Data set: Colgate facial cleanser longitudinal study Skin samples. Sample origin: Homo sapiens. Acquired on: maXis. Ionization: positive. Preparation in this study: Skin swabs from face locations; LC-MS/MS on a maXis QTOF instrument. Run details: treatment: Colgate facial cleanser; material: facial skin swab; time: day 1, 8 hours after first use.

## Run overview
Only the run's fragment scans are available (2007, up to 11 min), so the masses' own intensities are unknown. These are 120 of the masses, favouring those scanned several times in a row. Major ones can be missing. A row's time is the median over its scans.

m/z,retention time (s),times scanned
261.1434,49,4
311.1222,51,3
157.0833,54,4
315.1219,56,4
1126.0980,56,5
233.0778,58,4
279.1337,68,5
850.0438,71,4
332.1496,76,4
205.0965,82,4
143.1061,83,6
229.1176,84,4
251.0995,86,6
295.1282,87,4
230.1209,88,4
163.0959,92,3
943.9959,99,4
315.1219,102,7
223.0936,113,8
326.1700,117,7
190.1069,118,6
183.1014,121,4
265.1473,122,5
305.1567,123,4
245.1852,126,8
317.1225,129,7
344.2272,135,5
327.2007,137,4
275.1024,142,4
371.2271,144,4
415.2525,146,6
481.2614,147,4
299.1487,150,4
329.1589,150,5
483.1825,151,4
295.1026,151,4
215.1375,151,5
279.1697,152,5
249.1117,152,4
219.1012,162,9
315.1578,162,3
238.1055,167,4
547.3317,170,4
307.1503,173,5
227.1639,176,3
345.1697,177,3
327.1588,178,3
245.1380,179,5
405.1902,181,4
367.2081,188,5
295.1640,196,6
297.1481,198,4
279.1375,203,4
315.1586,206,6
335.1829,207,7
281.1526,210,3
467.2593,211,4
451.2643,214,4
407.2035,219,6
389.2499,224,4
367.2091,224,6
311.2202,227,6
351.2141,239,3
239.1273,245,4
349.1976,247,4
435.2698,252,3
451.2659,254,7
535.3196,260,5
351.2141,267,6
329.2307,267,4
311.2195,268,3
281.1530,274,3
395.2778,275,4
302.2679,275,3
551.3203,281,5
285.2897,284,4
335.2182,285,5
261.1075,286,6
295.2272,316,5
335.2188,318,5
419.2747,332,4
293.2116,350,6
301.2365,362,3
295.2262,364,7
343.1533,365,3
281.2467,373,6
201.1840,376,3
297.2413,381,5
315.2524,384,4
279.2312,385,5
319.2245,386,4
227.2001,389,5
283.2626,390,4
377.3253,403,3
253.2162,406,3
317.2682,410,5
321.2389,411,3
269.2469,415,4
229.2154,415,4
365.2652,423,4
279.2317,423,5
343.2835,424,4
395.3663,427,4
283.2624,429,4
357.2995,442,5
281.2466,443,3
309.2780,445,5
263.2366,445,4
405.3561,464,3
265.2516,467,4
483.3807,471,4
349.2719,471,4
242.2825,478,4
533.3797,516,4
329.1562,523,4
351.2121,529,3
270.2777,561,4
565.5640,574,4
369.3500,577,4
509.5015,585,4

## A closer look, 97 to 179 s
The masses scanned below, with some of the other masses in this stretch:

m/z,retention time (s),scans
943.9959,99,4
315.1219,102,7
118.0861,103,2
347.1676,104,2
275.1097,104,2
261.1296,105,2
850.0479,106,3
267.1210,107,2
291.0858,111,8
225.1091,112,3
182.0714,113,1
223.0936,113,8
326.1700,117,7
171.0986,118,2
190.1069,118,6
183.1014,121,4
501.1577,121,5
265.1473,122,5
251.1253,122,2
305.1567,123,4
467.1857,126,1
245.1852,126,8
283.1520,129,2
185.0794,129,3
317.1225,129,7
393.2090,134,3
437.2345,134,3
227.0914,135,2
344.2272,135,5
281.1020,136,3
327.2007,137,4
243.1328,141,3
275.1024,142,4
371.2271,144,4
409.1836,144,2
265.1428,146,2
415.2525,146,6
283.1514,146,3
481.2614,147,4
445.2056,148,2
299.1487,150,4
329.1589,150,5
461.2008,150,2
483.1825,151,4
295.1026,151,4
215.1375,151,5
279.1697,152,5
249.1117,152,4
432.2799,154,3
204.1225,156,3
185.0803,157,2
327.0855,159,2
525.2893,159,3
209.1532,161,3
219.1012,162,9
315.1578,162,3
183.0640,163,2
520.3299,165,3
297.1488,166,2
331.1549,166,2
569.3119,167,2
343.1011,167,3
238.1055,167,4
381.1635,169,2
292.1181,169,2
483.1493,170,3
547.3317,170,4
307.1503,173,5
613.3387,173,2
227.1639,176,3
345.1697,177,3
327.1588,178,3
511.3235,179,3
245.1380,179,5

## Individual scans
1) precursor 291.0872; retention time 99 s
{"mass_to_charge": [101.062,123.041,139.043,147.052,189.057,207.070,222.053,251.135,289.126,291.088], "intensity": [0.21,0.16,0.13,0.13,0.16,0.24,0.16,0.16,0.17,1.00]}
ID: Ion formula C15H15O6+; adduct and structure open. A better scan would help confirm this. Much of the strong signal is not assigned to this ion.

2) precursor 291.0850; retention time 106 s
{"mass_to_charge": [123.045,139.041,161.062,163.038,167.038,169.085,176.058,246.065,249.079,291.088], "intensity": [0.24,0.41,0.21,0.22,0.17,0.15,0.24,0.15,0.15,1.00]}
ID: C15H15O6+; most likely C15H14O6 as [M+H]+. No structure assigned.

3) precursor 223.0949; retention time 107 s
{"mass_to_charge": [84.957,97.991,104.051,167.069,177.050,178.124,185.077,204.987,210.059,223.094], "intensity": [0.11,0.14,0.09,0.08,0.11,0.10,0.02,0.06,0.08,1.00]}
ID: Tentative composition C10H16NaO4+. A better scan would help confirm this.

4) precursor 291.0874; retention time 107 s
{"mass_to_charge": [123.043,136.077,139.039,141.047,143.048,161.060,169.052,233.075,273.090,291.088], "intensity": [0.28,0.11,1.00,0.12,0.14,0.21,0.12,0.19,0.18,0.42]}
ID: C15H15O6+; most likely C15H14O6 as [M+H]+. No structure assigned. (p = 0.77).
Fragment ions:
123.043 C7H7O2+
139.039 C7H7O3+
143.048 C10H7O+
161.060 C10H9O2+
291.088 C15H15O6+ precursor

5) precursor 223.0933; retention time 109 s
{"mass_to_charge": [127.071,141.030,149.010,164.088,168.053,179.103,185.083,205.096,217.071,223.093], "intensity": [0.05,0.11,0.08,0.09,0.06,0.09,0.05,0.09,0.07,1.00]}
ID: Tentative composition C10H16NaO4+. A better scan would help confirm this.

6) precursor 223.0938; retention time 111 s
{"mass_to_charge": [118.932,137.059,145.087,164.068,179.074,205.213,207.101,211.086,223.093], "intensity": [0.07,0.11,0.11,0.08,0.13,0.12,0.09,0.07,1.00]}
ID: Tentative composition C10H16NaO4+. A better scan would help confirm this.

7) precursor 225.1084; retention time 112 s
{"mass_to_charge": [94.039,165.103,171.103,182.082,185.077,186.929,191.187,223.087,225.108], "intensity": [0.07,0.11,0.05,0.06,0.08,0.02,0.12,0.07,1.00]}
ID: Tentative composition C10H18NaO4+. A better scan would help confirm this.

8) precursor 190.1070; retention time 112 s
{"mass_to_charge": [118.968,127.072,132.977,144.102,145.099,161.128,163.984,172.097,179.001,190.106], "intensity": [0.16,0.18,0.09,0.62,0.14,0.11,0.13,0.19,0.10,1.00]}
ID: Ion formula C8H16NO4+; adduct and structure open.

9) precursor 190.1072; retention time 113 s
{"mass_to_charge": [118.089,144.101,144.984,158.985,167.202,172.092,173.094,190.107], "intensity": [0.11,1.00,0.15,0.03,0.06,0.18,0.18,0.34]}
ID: Ion formula C8H16NO4+; adduct and structure open. (p = 0.98). Class: Carboxylic acids and derivatives. A better scan would help confirm this.
Fragment ions:
144.101 C7H14NO2+ (loss of CH2O2)
190.107 C8H16NO4+ precursor

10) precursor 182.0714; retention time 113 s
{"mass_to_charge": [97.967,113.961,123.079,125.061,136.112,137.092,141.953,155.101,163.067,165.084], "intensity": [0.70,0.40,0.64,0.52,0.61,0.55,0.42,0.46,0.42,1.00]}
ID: No formula scored well. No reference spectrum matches.

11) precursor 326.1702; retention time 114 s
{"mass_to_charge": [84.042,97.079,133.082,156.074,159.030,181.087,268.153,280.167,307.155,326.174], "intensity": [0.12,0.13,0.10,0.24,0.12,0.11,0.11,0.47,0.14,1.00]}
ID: No formula scored well. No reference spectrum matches.

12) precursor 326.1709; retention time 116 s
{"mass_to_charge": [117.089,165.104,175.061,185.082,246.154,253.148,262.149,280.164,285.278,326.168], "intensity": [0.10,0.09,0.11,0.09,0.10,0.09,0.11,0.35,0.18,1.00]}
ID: Tentative composition C15H24N3O5+. A better scan would help confirm this.

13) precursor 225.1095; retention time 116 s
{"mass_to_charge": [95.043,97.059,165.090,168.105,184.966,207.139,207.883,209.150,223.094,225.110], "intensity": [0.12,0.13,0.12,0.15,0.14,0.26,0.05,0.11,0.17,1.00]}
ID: Tentative composition C10H18NaO4+. A better scan would help confirm this.

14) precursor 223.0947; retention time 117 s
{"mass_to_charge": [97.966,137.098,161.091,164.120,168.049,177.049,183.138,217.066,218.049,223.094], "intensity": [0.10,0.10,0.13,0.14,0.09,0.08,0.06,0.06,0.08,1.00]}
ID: Tentative composition C10H16NaO4+. A better scan would help confirm this.

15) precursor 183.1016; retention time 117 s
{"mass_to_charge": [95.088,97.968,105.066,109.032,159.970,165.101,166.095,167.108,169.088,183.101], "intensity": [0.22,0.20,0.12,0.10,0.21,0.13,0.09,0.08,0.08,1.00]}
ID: Ion formula C10H15O3+; adduct and structure open. A better scan would help confirm this.

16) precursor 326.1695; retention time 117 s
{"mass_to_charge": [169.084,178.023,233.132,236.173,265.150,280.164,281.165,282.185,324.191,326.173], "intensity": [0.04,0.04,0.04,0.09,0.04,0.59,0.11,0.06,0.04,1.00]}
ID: C15H24N3O5+; most likely C15H23N3O5 as [M+H]+. No structure assigned. (p = 0.76). Class: Carboxylic acids and derivatives. A better scan would help confirm this.
Fragment ions:
178.023 C7H4N3O3+
280.164 C14H22N3O3+ (loss of CH2O2)
326.173 C15H24N3O5+ precursor
Structure candidates for C15H23N3O5 [M+H]+, most likely first:
O=C(O)CCCCCCCC(=O)NC(Cc1cnc[nH]1)C(=O)O (in silico) (0.14)
something else (0.86)

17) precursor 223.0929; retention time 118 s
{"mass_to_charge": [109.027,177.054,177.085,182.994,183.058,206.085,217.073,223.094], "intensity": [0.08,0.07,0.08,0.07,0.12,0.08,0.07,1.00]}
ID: Tentative composition C10H16NaO4+. A better scan would help confirm this.

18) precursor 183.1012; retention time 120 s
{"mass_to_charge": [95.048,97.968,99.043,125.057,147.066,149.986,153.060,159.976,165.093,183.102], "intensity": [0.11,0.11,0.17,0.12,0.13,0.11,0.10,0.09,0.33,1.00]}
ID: Tentative composition C10H15O3+.

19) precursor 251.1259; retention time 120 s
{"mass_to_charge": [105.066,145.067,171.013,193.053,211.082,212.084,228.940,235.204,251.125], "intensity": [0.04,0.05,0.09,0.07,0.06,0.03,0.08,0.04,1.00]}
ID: Tentative composition C12H20NaO4+. A better scan would help confirm this.

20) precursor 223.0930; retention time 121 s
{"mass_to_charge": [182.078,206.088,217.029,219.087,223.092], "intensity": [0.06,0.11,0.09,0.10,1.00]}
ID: Ion formula C10H16NaO4+; adduct and structure open. A better scan would help confirm this.

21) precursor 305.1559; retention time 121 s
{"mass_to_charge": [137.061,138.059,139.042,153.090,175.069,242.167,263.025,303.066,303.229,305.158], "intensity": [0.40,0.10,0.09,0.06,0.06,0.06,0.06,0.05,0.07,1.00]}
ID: Ion formula C12H26NaO7+; adduct and structure open. Another ion of the same compound would help confirm this.

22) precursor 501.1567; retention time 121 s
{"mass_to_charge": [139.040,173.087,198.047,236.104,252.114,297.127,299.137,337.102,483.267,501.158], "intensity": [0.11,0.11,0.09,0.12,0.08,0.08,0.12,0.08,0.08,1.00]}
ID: Tentative composition C20H30NaO13+. A better scan would help confirm this.

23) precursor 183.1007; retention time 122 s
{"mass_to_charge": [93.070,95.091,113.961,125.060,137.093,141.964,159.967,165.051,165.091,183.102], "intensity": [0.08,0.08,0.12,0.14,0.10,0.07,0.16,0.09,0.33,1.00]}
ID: C10H15O3+; most likely C10H14O3 as [M+H]+. No structure assigned.

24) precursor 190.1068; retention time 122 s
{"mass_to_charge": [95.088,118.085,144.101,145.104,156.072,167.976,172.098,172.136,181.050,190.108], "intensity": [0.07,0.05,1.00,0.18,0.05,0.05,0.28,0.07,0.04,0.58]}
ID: Ion formula C8H16NO4+; adduct and structure open. (p = 0.98). Class: Carboxylic acids and derivatives. A better scan would help confirm this.
Fragment ions:
144.101 C7H14NO2+ (loss of CH2O2)
190.108 C8H16NO4+ precursor

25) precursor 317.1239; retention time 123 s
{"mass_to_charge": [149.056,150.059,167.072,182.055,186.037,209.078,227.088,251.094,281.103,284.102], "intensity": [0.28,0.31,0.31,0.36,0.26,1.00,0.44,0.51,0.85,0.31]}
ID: Tentative composition C14H21O8+. A better scan would help confirm this. Much of the strong signal is not assigned to this ion.

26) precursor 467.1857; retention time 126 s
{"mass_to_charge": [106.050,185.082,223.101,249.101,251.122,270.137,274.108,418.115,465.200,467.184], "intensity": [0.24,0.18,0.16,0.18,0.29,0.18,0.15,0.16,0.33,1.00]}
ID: Tentative composition C21H32NaO10+. Another ion of the same compound would help confirm this. Much of the strong signal is not assigned to this ion.

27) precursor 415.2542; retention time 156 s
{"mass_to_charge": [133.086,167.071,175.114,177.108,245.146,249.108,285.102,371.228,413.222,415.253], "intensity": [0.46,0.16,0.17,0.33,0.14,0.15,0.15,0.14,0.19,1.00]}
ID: Ion formula C18H39O10+; adduct and structure open. A better scan would help confirm this.

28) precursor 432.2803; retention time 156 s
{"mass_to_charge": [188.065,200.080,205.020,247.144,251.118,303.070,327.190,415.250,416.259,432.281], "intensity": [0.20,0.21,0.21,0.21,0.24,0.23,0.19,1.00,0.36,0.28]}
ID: Tentative composition C22H39N3NaO4+. A better scan would help confirm this.

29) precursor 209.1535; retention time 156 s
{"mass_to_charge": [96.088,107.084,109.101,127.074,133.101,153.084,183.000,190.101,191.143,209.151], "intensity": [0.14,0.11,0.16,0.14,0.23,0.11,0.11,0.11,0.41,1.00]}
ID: Neutral losses: H2O to 191.143. Formula candidates: C13H21O2+ 0.83. If C13H21O2+: assigned product ions: 191.143 C13H19O+, 133.101 C10H13+, 127.074 C7H11O2+, 109.101 C8H13+. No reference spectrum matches.

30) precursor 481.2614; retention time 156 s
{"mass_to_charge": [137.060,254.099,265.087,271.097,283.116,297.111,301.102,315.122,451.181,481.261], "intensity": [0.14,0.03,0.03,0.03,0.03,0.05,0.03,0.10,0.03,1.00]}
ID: Ion formula C20H42NaO11+; adduct and structure open. Another ion of the same compound would help confirm this.

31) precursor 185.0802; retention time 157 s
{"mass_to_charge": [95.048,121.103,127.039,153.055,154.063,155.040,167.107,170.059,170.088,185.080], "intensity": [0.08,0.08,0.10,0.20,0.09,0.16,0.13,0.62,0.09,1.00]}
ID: Ion formula C9H13O4+; adduct and structure open. A better scan would help confirm this.

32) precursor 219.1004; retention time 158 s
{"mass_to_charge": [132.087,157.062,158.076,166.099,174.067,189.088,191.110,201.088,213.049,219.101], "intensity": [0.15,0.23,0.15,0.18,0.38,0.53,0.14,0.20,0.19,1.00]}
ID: Ion formula C13H15O3+; adduct and structure open. A better scan would help confirm this.

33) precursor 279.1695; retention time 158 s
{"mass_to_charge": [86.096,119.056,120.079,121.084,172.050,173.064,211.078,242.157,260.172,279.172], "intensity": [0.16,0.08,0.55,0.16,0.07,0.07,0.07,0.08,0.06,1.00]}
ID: Tentatively H-Phe-Leu-OH, CC(C)CC(NC(=O)C(N)Cc1ccccc1)C(=O)O or a related isomer (C15H22N2O3, [M+H]+). (p = 0.58). Class: Carboxylic acids and derivatives.
Fragment ions:
86.096 C5H12N+
279.172 C15H23N2O3+ precursor

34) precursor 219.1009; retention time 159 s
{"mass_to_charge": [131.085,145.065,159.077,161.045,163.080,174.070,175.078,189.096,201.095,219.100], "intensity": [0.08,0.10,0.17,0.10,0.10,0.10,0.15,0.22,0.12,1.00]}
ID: Tentative composition C13H15O3+.

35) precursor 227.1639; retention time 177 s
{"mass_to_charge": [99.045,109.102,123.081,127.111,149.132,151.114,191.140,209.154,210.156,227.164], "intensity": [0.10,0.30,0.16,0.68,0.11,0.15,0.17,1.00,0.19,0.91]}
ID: Ion formula C13H23O3+; adduct and structure open. (p = 1.00).
Fragment ions:
99.045 C5H7O2+
109.102 C8H13+
123.081 C8H11O+
127.111 C8H15O+
149.132 C11H17+ (loss of C2H6O3)
209.154 C13H21O2+ (loss of H2O)
227.164 C13H23O3+ precursor

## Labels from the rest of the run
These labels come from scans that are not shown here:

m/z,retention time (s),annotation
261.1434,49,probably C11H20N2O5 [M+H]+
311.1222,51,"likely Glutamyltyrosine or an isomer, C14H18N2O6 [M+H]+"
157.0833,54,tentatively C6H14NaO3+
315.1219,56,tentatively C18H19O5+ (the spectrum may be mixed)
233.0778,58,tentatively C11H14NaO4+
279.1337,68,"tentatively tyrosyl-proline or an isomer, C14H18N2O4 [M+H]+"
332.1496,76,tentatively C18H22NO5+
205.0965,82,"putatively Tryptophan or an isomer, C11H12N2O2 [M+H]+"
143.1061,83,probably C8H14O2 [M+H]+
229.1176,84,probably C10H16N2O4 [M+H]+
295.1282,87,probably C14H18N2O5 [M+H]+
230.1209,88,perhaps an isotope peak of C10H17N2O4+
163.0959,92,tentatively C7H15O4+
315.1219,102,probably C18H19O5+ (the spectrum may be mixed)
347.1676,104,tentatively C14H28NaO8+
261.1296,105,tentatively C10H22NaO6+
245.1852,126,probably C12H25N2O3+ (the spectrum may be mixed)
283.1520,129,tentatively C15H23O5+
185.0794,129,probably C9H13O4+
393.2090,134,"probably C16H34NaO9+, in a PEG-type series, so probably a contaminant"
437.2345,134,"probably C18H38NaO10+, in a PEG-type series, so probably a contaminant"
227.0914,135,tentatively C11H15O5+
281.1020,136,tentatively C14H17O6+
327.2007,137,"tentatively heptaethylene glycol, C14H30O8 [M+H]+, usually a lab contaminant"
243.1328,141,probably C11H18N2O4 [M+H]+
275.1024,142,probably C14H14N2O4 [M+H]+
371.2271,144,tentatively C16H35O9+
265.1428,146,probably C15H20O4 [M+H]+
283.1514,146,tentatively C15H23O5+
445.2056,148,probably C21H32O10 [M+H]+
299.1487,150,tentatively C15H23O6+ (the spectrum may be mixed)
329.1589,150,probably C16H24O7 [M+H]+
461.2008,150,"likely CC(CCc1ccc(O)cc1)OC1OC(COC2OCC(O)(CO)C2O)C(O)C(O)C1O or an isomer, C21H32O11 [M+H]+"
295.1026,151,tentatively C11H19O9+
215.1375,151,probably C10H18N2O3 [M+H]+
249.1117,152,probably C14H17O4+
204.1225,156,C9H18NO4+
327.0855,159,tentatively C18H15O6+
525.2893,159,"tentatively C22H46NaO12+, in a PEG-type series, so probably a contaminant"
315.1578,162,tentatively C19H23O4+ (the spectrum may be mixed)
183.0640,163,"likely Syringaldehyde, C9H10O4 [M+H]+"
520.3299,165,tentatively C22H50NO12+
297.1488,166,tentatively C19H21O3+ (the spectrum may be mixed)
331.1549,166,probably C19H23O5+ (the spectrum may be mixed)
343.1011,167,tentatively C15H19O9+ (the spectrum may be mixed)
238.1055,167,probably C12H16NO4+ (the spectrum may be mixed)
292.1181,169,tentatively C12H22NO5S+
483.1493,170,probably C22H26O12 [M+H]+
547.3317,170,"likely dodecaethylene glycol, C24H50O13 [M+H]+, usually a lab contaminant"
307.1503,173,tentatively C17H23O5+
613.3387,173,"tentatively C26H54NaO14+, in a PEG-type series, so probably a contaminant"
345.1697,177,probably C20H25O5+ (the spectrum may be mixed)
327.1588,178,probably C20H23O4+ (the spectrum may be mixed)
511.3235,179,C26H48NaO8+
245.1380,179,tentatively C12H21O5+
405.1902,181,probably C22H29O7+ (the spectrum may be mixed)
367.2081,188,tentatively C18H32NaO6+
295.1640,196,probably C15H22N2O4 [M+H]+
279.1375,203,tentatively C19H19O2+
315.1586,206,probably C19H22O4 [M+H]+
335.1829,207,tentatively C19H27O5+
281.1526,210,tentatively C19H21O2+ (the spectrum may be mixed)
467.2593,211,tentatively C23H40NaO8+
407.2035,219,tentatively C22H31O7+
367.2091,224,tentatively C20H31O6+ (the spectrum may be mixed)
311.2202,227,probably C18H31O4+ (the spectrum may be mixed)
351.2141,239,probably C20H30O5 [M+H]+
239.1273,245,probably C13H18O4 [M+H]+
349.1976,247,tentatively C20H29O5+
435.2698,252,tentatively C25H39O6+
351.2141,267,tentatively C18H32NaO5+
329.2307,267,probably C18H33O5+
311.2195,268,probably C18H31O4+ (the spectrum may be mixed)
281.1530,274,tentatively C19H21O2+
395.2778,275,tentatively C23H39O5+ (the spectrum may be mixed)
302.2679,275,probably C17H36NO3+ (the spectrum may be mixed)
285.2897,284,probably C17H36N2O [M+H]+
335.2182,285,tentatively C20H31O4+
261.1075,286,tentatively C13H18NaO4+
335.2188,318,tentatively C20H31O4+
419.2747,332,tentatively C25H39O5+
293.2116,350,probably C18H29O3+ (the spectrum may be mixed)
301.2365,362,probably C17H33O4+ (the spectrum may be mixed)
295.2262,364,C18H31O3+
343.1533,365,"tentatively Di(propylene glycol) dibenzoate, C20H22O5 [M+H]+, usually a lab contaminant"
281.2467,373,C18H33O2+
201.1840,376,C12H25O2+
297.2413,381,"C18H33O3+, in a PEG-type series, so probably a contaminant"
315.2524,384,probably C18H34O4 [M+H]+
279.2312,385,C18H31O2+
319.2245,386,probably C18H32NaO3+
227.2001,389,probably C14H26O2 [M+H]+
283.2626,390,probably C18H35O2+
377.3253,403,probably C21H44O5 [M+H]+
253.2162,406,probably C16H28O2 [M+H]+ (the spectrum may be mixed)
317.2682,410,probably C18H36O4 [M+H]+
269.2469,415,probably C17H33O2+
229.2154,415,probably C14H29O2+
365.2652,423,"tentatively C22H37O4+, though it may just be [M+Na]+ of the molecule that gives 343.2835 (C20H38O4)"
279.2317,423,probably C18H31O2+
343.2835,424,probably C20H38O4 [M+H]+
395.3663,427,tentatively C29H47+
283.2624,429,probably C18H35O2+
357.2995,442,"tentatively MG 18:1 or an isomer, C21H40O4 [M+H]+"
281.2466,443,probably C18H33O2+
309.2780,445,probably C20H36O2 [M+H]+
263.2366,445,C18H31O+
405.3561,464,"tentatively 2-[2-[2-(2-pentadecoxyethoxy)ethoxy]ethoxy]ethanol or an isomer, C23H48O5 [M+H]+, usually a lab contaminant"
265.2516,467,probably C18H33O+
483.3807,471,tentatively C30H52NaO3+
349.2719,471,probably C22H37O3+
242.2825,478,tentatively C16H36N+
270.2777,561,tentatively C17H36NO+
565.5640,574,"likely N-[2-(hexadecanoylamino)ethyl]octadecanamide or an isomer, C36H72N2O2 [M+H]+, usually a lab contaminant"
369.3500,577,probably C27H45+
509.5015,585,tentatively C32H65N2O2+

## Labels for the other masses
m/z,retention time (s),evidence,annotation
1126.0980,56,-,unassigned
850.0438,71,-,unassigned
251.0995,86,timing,probably [M+Na]+ of the molecule that gives 229.1176 (C10H16N2O4)
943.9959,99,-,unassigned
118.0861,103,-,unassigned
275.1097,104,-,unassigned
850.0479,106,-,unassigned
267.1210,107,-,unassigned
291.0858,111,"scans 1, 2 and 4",probably C15H14O6 [M+H]+
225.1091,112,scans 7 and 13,tentatively C10H18NaO4+
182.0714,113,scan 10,unassigned
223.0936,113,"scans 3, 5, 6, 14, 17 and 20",tentatively C10H16NaO4+
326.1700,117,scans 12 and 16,probably C15H23N3O5 [M+H]+
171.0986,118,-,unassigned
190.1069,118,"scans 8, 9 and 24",probably C8H16NO4+
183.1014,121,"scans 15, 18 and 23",probably C10H14O3 [M+H]+
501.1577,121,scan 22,tentatively C20H30NaO13+
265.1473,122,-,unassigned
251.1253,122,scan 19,tentatively C12H20NaO4+
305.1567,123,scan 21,probably C12H26NaO7+
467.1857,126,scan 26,tentatively C21H32NaO10+ (the spectrum may be mixed)
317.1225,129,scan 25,tentatively C14H21O8+ (the spectrum may be mixed)
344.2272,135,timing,"probably [M+NH4]+ of the molecule that gives 327.2007 (tentatively heptaethylene glycol), usually a lab contaminant"
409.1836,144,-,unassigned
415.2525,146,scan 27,probably C18H39O10+
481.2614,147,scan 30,"probably C20H42NaO11+, in a PEG-type series, so probably a contaminant"
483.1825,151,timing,probably [M+Na]+ of the molecule that gives 461.2008 (C21H32O11)
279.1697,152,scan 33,"tentatively H-Phe-Leu-OH or an isomer, C15H22N2O3 [M+H]+"
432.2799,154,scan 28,tentatively C22H39N3NaO4+
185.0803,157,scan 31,probably C9H13O4+
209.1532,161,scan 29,unassigned
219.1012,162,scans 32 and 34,probably C13H15O3+
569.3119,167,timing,"probably [M+Na]+ of the molecule that gives 547.3317 (likely dodecaethylene glycol), usually a lab contaminant"
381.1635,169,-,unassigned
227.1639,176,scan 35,C13H23O3+
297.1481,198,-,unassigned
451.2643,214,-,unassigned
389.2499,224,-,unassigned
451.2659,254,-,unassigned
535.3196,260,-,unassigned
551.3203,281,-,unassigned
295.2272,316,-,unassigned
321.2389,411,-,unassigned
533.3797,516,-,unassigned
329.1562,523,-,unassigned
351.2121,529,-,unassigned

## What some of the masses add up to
- At 84 s, 2 masses probably come from one molecule, C10H16N2O4: 229.1176 [M+H]+ and 251.0995 [M+Na]+.
- At 137 s, 2 masses probably come from one molecule, tentatively heptaethylene glycol (C14H30O8), usually a lab contaminant: 327.2007 [M+H]+ and 344.2272 [M+NH4]+.
- At 150 s, 2 masses probably come from one molecule, likely CC(CCc1ccc(O)cc1)OC1OC(COC2OCC(O)(CO)C2O)C(O)C(O)C1O or an isomer (C21H32O11): 461.2008 [M+H]+ and 483.1825 [M+Na]+.
- At 170 s, 2 masses probably come from one molecule, likely dodecaethylene glycol (C24H50O13), usually a lab contaminant: 547.3317 [M+H]+ and 569.3119 [M+Na]+.